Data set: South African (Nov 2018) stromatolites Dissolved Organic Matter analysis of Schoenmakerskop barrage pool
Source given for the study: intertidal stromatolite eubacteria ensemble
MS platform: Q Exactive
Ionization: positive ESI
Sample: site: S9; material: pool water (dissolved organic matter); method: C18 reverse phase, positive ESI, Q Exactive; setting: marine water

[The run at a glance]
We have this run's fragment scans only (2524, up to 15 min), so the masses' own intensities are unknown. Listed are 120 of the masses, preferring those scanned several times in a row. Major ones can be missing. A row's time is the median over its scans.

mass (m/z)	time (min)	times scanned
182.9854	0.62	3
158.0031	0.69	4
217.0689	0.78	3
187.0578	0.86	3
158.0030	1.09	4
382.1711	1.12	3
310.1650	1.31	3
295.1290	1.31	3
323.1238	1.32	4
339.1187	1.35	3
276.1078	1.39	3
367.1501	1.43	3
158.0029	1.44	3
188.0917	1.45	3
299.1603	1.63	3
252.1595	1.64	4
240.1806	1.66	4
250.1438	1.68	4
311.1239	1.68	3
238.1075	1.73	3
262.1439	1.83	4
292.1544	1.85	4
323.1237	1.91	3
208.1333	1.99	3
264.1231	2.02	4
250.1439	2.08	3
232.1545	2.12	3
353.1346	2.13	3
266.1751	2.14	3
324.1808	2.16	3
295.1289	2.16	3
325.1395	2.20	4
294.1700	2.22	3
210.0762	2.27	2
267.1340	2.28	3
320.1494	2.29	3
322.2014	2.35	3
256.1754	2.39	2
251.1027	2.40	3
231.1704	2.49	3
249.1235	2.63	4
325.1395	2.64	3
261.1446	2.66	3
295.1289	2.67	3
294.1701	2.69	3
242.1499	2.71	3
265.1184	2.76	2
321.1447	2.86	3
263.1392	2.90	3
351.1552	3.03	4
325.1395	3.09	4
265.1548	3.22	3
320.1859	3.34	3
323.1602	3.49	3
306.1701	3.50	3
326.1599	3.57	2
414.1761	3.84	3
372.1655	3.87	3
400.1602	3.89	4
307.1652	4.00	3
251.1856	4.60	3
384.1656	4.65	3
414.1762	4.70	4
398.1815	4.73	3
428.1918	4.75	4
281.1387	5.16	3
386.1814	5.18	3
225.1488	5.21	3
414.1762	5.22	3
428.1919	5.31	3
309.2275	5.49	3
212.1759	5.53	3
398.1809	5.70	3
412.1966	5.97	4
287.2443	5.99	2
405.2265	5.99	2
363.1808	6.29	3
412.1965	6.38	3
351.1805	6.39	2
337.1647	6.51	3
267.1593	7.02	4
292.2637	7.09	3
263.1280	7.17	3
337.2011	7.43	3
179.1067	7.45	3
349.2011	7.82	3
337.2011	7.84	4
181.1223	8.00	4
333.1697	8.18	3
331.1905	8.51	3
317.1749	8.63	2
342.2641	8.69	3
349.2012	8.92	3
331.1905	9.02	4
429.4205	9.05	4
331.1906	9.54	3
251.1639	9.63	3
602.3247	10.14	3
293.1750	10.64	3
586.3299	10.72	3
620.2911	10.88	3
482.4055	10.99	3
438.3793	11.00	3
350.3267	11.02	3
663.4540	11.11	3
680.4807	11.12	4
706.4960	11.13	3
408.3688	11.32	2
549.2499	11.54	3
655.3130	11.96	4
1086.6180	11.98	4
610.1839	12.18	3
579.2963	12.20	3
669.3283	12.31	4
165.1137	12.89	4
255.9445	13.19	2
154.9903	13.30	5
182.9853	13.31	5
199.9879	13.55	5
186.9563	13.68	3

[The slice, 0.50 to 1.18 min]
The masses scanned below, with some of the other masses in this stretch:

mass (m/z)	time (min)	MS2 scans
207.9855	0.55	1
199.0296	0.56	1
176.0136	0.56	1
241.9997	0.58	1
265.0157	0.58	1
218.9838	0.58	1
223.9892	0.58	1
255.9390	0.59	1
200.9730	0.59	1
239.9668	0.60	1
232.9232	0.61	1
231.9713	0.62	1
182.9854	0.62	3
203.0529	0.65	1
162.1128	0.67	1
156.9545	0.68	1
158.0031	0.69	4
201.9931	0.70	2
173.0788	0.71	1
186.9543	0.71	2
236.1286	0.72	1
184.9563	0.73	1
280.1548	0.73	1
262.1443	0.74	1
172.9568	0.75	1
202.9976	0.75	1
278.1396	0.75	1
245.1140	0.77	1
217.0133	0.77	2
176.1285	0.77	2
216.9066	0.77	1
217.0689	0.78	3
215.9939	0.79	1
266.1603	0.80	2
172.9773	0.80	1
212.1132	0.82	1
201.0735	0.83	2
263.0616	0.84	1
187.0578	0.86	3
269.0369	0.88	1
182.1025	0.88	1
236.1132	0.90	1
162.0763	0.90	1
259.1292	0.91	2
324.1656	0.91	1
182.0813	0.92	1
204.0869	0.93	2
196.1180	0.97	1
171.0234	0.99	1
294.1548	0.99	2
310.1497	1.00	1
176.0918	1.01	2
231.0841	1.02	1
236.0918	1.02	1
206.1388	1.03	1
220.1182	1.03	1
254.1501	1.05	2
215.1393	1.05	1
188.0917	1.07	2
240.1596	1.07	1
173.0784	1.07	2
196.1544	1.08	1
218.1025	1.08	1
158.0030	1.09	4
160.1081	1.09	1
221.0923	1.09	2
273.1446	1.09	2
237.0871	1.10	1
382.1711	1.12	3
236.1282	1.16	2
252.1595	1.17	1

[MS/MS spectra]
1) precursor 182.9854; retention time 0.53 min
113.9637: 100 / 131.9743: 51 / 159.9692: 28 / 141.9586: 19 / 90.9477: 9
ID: Reads as inorganic or metal-containing ion. Confidence 0.80.

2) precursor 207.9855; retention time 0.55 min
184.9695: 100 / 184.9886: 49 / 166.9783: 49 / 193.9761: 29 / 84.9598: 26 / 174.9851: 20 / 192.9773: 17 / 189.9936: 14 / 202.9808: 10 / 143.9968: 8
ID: Reads as inorganic or metal-containing ion. Confidence 0.65.

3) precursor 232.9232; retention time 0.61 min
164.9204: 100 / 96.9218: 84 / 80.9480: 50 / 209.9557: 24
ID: Reads as inorganic or metal-containing ion. Confidence 0.80.

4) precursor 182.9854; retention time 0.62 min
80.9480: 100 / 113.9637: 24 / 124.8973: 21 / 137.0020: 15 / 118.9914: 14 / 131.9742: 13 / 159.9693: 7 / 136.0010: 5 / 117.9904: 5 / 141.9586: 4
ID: Reads as inorganic or metal-containing ion. Confidence 0.80.

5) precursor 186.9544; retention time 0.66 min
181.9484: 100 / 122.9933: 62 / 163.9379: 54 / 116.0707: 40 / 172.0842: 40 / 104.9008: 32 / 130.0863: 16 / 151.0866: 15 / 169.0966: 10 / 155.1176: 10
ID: Reads as inorganic or metal-containing ion. This scan alone may not settle the call. Confidence 0.77.

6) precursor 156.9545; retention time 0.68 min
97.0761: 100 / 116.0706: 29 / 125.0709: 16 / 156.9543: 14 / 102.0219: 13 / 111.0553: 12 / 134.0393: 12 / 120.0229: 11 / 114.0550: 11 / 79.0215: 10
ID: No confident formula. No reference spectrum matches.

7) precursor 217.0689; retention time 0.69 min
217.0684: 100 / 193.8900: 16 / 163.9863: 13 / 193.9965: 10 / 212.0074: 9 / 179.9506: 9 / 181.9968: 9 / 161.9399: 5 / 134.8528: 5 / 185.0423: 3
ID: Reads as inorganic or metal-containing ion. This scan alone may not settle the call. Confidence 0.78.

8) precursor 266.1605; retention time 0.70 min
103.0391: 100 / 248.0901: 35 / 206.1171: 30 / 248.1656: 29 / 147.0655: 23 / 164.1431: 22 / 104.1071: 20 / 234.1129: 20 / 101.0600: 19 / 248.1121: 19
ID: Neutral losses: C6H10O5 to 104.1071. Best ion formula, uncertain: C11H24NO6+. The call may need more than this one scan.

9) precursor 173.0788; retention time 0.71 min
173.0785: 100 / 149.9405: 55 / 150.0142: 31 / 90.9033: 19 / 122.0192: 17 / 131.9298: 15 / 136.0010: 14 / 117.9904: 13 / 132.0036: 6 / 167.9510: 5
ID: Best ion formula, uncertain: C6H14NaO4+. The call may need more than this one scan. Some main peaks are unassigned, so the spectrum may be mixed.

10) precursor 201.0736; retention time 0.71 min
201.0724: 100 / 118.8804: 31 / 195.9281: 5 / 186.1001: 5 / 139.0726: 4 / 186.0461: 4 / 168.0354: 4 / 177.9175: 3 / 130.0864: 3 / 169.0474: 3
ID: Best ion formula, uncertain: C7H14NaO5+. The call may need more than this one scan.

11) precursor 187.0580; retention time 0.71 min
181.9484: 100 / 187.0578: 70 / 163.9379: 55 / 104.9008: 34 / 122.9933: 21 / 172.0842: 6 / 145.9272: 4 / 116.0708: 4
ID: Best ion formula, uncertain: C6H12NaO5+. Some main peaks are unassigned, so the spectrum may be mixed.

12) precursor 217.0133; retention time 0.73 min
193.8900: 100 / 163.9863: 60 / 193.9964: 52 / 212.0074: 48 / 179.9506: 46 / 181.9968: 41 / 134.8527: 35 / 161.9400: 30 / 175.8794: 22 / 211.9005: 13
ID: Reads as inorganic or metal-containing ion. Confidence 0.80.

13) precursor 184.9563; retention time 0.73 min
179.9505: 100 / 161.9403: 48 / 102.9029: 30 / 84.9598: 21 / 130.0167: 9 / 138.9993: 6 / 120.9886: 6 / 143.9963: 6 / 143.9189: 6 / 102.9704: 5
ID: Reads as inorganic or metal-containing ion. Confidence 0.80.

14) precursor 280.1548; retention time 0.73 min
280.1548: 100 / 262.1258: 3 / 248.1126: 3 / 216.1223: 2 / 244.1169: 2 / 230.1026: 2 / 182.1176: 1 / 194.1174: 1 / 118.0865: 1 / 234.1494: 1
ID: Neutral losses: CH2O2 to 234.1494. Best ion formula, uncertain: C15H22NO4+. Confidence 0.66.

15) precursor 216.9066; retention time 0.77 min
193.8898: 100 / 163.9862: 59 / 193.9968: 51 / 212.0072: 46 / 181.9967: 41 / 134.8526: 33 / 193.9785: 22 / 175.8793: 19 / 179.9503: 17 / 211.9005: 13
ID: Reads as inorganic or metal-containing ion. Confidence 0.80.

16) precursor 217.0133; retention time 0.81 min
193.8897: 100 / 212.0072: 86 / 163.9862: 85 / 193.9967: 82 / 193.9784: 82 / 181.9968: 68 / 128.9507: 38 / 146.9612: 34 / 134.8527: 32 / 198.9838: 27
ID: Reads as inorganic or metal-containing ion. Confidence 0.80.

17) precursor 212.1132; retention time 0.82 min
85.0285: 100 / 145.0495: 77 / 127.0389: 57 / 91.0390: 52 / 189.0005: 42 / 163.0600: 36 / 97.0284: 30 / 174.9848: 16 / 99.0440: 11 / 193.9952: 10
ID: Fragments: 145.0495 C6H9O4+, 127.0389 C6H7O3+, 85.0285 C4H5O2+. Likely Methyl beta-galactoside, COC1OC(CO)C(O)C(O)C1O or a close isomer (C7H14O6, [M+NH4]+). Confidence 0.73. Class: Organooxygen compounds.
Chance of each structure for C7H14O6 [M+NH4]+:
- 0.18 Methyl beta-galactoside, COC1OC(CO)C(O)C(O)C1O
- 0.82 something else

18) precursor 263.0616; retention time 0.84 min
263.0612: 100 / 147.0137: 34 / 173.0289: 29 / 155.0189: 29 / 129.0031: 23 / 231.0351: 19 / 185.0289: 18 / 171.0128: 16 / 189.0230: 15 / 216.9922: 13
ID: Neutral losses: CH4O to 231.0351. No confident formula. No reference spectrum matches.

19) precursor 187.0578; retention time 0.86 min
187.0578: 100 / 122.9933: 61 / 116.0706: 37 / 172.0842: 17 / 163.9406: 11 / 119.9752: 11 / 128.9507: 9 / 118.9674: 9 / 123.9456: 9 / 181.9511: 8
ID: Best ion formula, uncertain: C6H12NaO5+. This scan alone may not settle the call.

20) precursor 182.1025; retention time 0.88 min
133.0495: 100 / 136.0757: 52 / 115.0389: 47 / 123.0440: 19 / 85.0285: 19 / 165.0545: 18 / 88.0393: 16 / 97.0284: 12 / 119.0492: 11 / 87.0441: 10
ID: C6H16NO5+; most likely C6H12O5 as [M+NH4]+. No structure assigned. Confidence 0.96.

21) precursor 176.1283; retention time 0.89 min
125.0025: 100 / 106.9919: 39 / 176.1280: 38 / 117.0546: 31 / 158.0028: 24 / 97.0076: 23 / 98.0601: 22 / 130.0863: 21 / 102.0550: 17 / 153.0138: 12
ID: Neutral losses: C2H6O to 130.0863, C3H9N to 117.0546. Composition C8H18NO3+; not identified further. Some main peaks are unassigned, so the spectrum may be mixed.

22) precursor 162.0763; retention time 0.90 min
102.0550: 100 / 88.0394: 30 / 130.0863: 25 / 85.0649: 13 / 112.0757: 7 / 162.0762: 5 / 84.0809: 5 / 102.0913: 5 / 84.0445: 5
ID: C6H12NO4+; most likely C6H11NO4 as [M+H]+. No structure assigned. Confidence 0.97.

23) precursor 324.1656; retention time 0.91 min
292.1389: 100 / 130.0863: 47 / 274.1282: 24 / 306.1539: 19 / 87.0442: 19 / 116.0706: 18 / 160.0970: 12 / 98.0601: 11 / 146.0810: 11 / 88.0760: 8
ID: Composition C13H26NO8+; not identified further. Confidence 1.00.

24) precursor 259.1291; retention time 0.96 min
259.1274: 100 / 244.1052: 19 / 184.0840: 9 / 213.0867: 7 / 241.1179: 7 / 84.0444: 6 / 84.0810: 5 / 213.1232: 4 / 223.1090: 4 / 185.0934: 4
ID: Assigned product ions: 241.1179 C11H17N2O4+, 213.0867 C9H13N2O4+, 84.0444 C4H6NO+. C11H19N2O5+; most likely C11H18N2O5 as [M+H]+. No structure assigned. Confidence 0.92.

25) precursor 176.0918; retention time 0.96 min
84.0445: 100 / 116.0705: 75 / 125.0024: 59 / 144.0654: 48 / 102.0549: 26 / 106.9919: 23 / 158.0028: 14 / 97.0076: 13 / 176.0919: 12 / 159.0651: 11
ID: C7H14NO4+; most likely C7H13NO4 as [M+H]+. No structure assigned. Confidence 0.94. Class: Carboxylic acids and derivatives.
Chance of each structure for C7H13NO4 [M+H]+:
- 0.43 dimethyl 2-aminopentanedioate, COC(=O)CCC(N)C(=O)OC
- 0.04 Poly(gamma-ethyl L-glutamate), CCOC(=O)CCC(N)C(=O)O
- 0.53 something else

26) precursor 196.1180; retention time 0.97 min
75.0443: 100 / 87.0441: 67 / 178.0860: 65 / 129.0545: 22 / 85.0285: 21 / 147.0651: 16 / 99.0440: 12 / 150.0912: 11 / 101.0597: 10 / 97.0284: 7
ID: C7H18NO5+; most likely C7H14O5 as [M+NH4]+. No structure assigned. Confidence 0.95. Class: Organooxygen compounds.
Chance of each structure for C7H14O5 [M+NH4]+:
- 0.04 2-(dimethoxymethyl)oxolane-3,4-diol, COC(OC)C1OCC(O)C1O
- 0.03 5-(hydroxymethyl)-2,4-dimethoxyoxolan-3-ol, COC1OC(CO)C(OC)C1O
- 0.03 2-(hydroxymethyl)-4,5-dimethoxyoxolan-3-ol, COC1OC(CO)C(O)C1OC
- 0.90 something else

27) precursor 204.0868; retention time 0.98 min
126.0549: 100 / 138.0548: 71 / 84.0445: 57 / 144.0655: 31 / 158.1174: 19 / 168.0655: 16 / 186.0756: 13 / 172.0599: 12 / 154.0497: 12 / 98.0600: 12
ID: Composition C8H14NO5+; not identified further. Confidence 1.00.

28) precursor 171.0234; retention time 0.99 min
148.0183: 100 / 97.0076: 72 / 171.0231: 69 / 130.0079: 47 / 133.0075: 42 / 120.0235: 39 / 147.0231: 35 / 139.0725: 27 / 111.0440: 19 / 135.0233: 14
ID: Small ions: 111.0440 C6H7O2+. No confident formula. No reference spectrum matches.

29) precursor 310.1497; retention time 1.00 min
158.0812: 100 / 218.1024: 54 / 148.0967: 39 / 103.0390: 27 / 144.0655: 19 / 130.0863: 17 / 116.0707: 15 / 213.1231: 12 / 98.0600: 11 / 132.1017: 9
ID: C12H24NO8+; most likely C12H23NO8 as [M+H]+. No structure assigned. Confidence 0.90.
Chance of each structure for C12H23NO8 [M+H]+:
- 0.07 COC1OC(CC2(CO)NCC(O)C2O)C(O)C(O)C1O
- 0.05 COC1OC(CN2CC(O)C(O)C2CO)C(O)C(O)C1O
- 0.88 something else

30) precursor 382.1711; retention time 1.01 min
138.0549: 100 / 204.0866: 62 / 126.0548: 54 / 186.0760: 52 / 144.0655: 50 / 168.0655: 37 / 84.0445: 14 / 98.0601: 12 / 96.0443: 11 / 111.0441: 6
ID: C15H28NO10+; most likely C15H27NO10 as [M+H]+. No structure assigned. Confidence 0.99. Class: Organooxygen compounds.

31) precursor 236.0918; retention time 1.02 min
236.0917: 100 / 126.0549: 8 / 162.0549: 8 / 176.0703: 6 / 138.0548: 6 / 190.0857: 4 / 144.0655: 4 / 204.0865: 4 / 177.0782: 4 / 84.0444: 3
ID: Assigned ions: 190.0857 C11H12NO2+, 176.0703 C10H10NO2+, 162.0549 C9H8NO2+, 144.0655 C6H10NO3+, 138.0548 C7H8NO2+, 126.0549 C6H8NO2+. Composition C12H14NO4+; not identified further. Confidence 0.99.

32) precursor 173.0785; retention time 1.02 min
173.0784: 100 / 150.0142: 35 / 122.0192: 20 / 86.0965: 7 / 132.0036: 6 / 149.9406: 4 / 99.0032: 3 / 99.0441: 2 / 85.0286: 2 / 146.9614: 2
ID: Small ions: 99.0441 C5H7O2+. No confident formula. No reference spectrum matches.

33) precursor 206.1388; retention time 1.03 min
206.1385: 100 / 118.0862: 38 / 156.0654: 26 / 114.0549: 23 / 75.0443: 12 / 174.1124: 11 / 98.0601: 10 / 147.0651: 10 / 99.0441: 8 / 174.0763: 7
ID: Fragment formulas: 174.1124 C8H16NO3+, 147.0651 C6H11O4+, 118.0862 C5H12NO2+, 99.0441 C5H7O2+, 98.0601 C5H8NO+, 75.0443 C3H7O2+. Composition C9H20NO4+; not identified further. Confidence 0.91.

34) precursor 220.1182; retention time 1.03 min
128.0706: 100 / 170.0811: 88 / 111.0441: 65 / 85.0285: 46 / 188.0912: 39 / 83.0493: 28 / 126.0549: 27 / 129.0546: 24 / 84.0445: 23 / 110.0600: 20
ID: C9H18NO5+; most likely C9H17NO5 as [M+H]+. No structure assigned. Confidence 0.98. Class: Organooxygen compounds.

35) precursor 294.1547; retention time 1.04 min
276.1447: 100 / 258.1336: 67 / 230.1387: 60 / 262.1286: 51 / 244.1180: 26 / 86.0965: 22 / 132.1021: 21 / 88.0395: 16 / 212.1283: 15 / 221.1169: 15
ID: C12H24NO7+; most likely C12H23NO7 as [M+H]+. No structure assigned. Confidence 0.98. Class: Carboxylic acids and derivatives.

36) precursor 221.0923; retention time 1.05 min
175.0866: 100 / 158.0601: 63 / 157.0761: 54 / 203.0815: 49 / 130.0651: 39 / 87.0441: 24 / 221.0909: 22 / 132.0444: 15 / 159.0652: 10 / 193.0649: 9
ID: Neutral losses: H2O to 203.0815, CH2O2 to 175.0866, CH2O2 + H2O to 157.0761. Assigned ions: 203.0815 C11H11N2O2+, 175.0866 C10H11N2O+, 158.0601 C10H8NO+, 157.0761 C10H9N2+, 130.0651 C9H8N+, 87.0441 C4H7O2+. [M+H]+ of C11H12N2O3; best candidate, uncertain: Oxindolylalanine, NC(CC1C(=O)Nc2ccccc21)C(=O)O. Confidence 0.61.
Chance of each structure for C11H12N2O3 [M+H]+:
- 0.61 Oxindolylalanine, NC(CC1C(=O)Nc2ccccc21)C(=O)O
- 0.04 O=C(O)C1CC2c3ccccc3NOC2N1
- 0.04 2-(3-amino-2-oxo-3,4-dihydro-1H-quinolin-4-yl)acetic acid, NC1C(=O)Nc2ccccc2C1CC(=O)O
- 0.03 O=C(O)C1CC2(O)c3ccccc3NC2N1
- 0.28 something else

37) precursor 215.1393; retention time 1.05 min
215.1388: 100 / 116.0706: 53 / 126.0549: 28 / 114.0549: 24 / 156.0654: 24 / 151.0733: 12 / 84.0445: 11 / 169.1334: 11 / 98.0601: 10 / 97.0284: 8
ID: Assigned ions: 169.1334 C9H17N2O+, 156.0654 C7H10NO3+, 126.0549 C6H8NO2+, 116.0706 C5H10NO2+, 114.0549 C5H8NO2+, 84.0445 C4H6NO+. C10H19N2O3+; most likely C10H18N2O3 as [M+H]+. No structure assigned. Confidence 0.85.

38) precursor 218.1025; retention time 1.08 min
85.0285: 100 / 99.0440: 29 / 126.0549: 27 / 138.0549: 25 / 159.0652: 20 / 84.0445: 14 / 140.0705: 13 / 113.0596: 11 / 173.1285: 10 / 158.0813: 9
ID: Composition C9H16NO5+; not identified further. Confidence 1.00.

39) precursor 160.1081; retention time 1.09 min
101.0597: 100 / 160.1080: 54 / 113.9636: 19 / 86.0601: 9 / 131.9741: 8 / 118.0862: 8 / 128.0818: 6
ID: C6H14N3O2+; most likely C6H13N3O2 as [M+H]+. No structure assigned. Confidence 0.99. Class: Carboxylic acids and derivatives.
Chance of each structure for C6H13N3O2 [M+H]+:
- 0.37 Guanidinobutyric acid methyl ester, COC(=O)CCCNC(=N)N
- 0.07 delta-guanidinovaleric acid, N=C(N)NCCCCC(=O)O
- 0.56 something else

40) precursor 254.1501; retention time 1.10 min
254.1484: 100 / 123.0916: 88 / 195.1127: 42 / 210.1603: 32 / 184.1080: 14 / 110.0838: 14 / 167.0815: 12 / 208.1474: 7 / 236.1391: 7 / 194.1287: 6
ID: Peaks explained: 210.1603 C11H20N3O+, 195.1127 C10H15N2O2+, 123.0916 C7H11N2+. C12H20N3O3+; most likely C12H19N3O3 as [M+H]+. No structure assigned. Confidence 0.86. Class: Carboxylic acids and derivatives.

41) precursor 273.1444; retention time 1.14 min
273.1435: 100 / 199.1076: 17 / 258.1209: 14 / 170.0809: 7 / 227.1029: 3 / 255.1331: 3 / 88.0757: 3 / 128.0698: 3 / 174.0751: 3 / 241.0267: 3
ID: C12H21N2O5+; most likely C12H20N2O5 as [M+H]+. No structure assigned. Confidence 0.94.

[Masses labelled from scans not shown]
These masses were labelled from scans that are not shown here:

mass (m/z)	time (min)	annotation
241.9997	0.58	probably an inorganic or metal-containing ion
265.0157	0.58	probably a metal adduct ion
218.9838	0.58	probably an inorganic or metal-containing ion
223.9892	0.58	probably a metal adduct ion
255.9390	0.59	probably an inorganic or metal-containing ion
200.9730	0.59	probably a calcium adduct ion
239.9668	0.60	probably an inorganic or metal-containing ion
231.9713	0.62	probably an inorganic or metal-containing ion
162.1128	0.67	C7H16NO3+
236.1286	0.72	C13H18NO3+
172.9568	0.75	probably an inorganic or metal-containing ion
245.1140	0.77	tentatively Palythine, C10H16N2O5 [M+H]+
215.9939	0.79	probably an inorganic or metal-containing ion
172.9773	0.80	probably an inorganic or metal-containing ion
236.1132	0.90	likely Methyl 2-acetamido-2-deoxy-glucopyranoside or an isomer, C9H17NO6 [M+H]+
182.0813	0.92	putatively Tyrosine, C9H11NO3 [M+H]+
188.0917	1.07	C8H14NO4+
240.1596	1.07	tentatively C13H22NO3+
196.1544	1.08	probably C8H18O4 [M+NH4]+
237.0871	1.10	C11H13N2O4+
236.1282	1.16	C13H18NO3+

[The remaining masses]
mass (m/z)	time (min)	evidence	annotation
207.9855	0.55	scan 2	probably an inorganic or metal-containing ion
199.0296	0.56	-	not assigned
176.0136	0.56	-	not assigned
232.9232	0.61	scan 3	probably an inorganic or metal-containing ion
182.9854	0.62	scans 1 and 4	probably an inorganic or metal-containing ion
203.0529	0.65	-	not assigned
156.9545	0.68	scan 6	not assigned
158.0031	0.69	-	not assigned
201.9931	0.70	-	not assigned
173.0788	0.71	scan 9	tentatively C6H14NaO4+ (the spectrum may be mixed)
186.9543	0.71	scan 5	probably an inorganic or metal-containing ion
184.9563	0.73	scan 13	probably an inorganic or metal-containing ion
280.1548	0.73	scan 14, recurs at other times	tentatively C15H22NO4+ (perhaps background, or a peak's tail)
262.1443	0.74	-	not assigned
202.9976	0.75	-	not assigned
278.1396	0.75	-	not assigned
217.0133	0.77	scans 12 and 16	probably an inorganic or metal-containing ion
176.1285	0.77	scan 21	probably C8H18NO3+ (the spectrum may be mixed)
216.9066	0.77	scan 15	probably an inorganic or metal-containing ion
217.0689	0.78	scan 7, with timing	probably [M+Na]+ of the molecule that gives 212.1132 (likely Methyl beta-galactoside or an isomer)
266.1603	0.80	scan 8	tentatively C11H24NO6+
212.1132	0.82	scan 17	likely Methyl beta-galactoside or an isomer, C7H14O6 [M+NH4]+
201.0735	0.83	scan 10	tentatively C7H14NaO5+
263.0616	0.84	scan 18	not assigned
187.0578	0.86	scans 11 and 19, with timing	probably [M+Na]+ of the molecule that gives 182.1025 (C6H12O5)
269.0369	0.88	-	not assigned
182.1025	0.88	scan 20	probably C6H12O5 [M+NH4]+
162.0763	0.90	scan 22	probably C6H11NO4 [M+H]+
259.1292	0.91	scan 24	probably C11H18N2O5 [M+H]+
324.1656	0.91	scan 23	C13H26NO8+
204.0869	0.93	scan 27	C8H14NO5+
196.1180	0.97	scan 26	probably C7H14O5 [M+NH4]+
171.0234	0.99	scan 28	not assigned
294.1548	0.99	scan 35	probably C12H23NO7 [M+H]+
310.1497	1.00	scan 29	probably C12H23NO8 [M+H]+
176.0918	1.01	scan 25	probably C7H13NO4 [M+H]+
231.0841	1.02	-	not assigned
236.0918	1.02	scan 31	C12H14NO4+
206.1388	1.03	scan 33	C9H20NO4+
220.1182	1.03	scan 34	probably C9H17NO5 [M+H]+
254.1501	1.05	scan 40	probably C12H19N3O3 [M+H]+
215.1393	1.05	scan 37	probably C10H18N2O3 [M+H]+
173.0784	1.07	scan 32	not assigned
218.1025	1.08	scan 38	C9H16NO5+
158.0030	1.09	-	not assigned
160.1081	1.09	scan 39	probably C6H13N3O2 [M+H]+
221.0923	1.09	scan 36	tentatively Oxindolylalanine, C11H12N2O3 [M+H]+
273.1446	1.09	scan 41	probably C12H20N2O5 [M+H]+
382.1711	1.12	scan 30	probably C15H27NO10 [M+H]+
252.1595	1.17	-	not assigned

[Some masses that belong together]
- At 0.82 min, 2 masses probably come from one molecule, likely Methyl beta-galactoside or an isomer (C7H14O6): 212.1132 [M+NH4]+ and 217.0689 [M+Na]+.
- At 0.88 min, 2 masses probably come from one molecule, C6H12O5: 182.1025 [M+NH4]+ and 187.0578 [M+Na]+.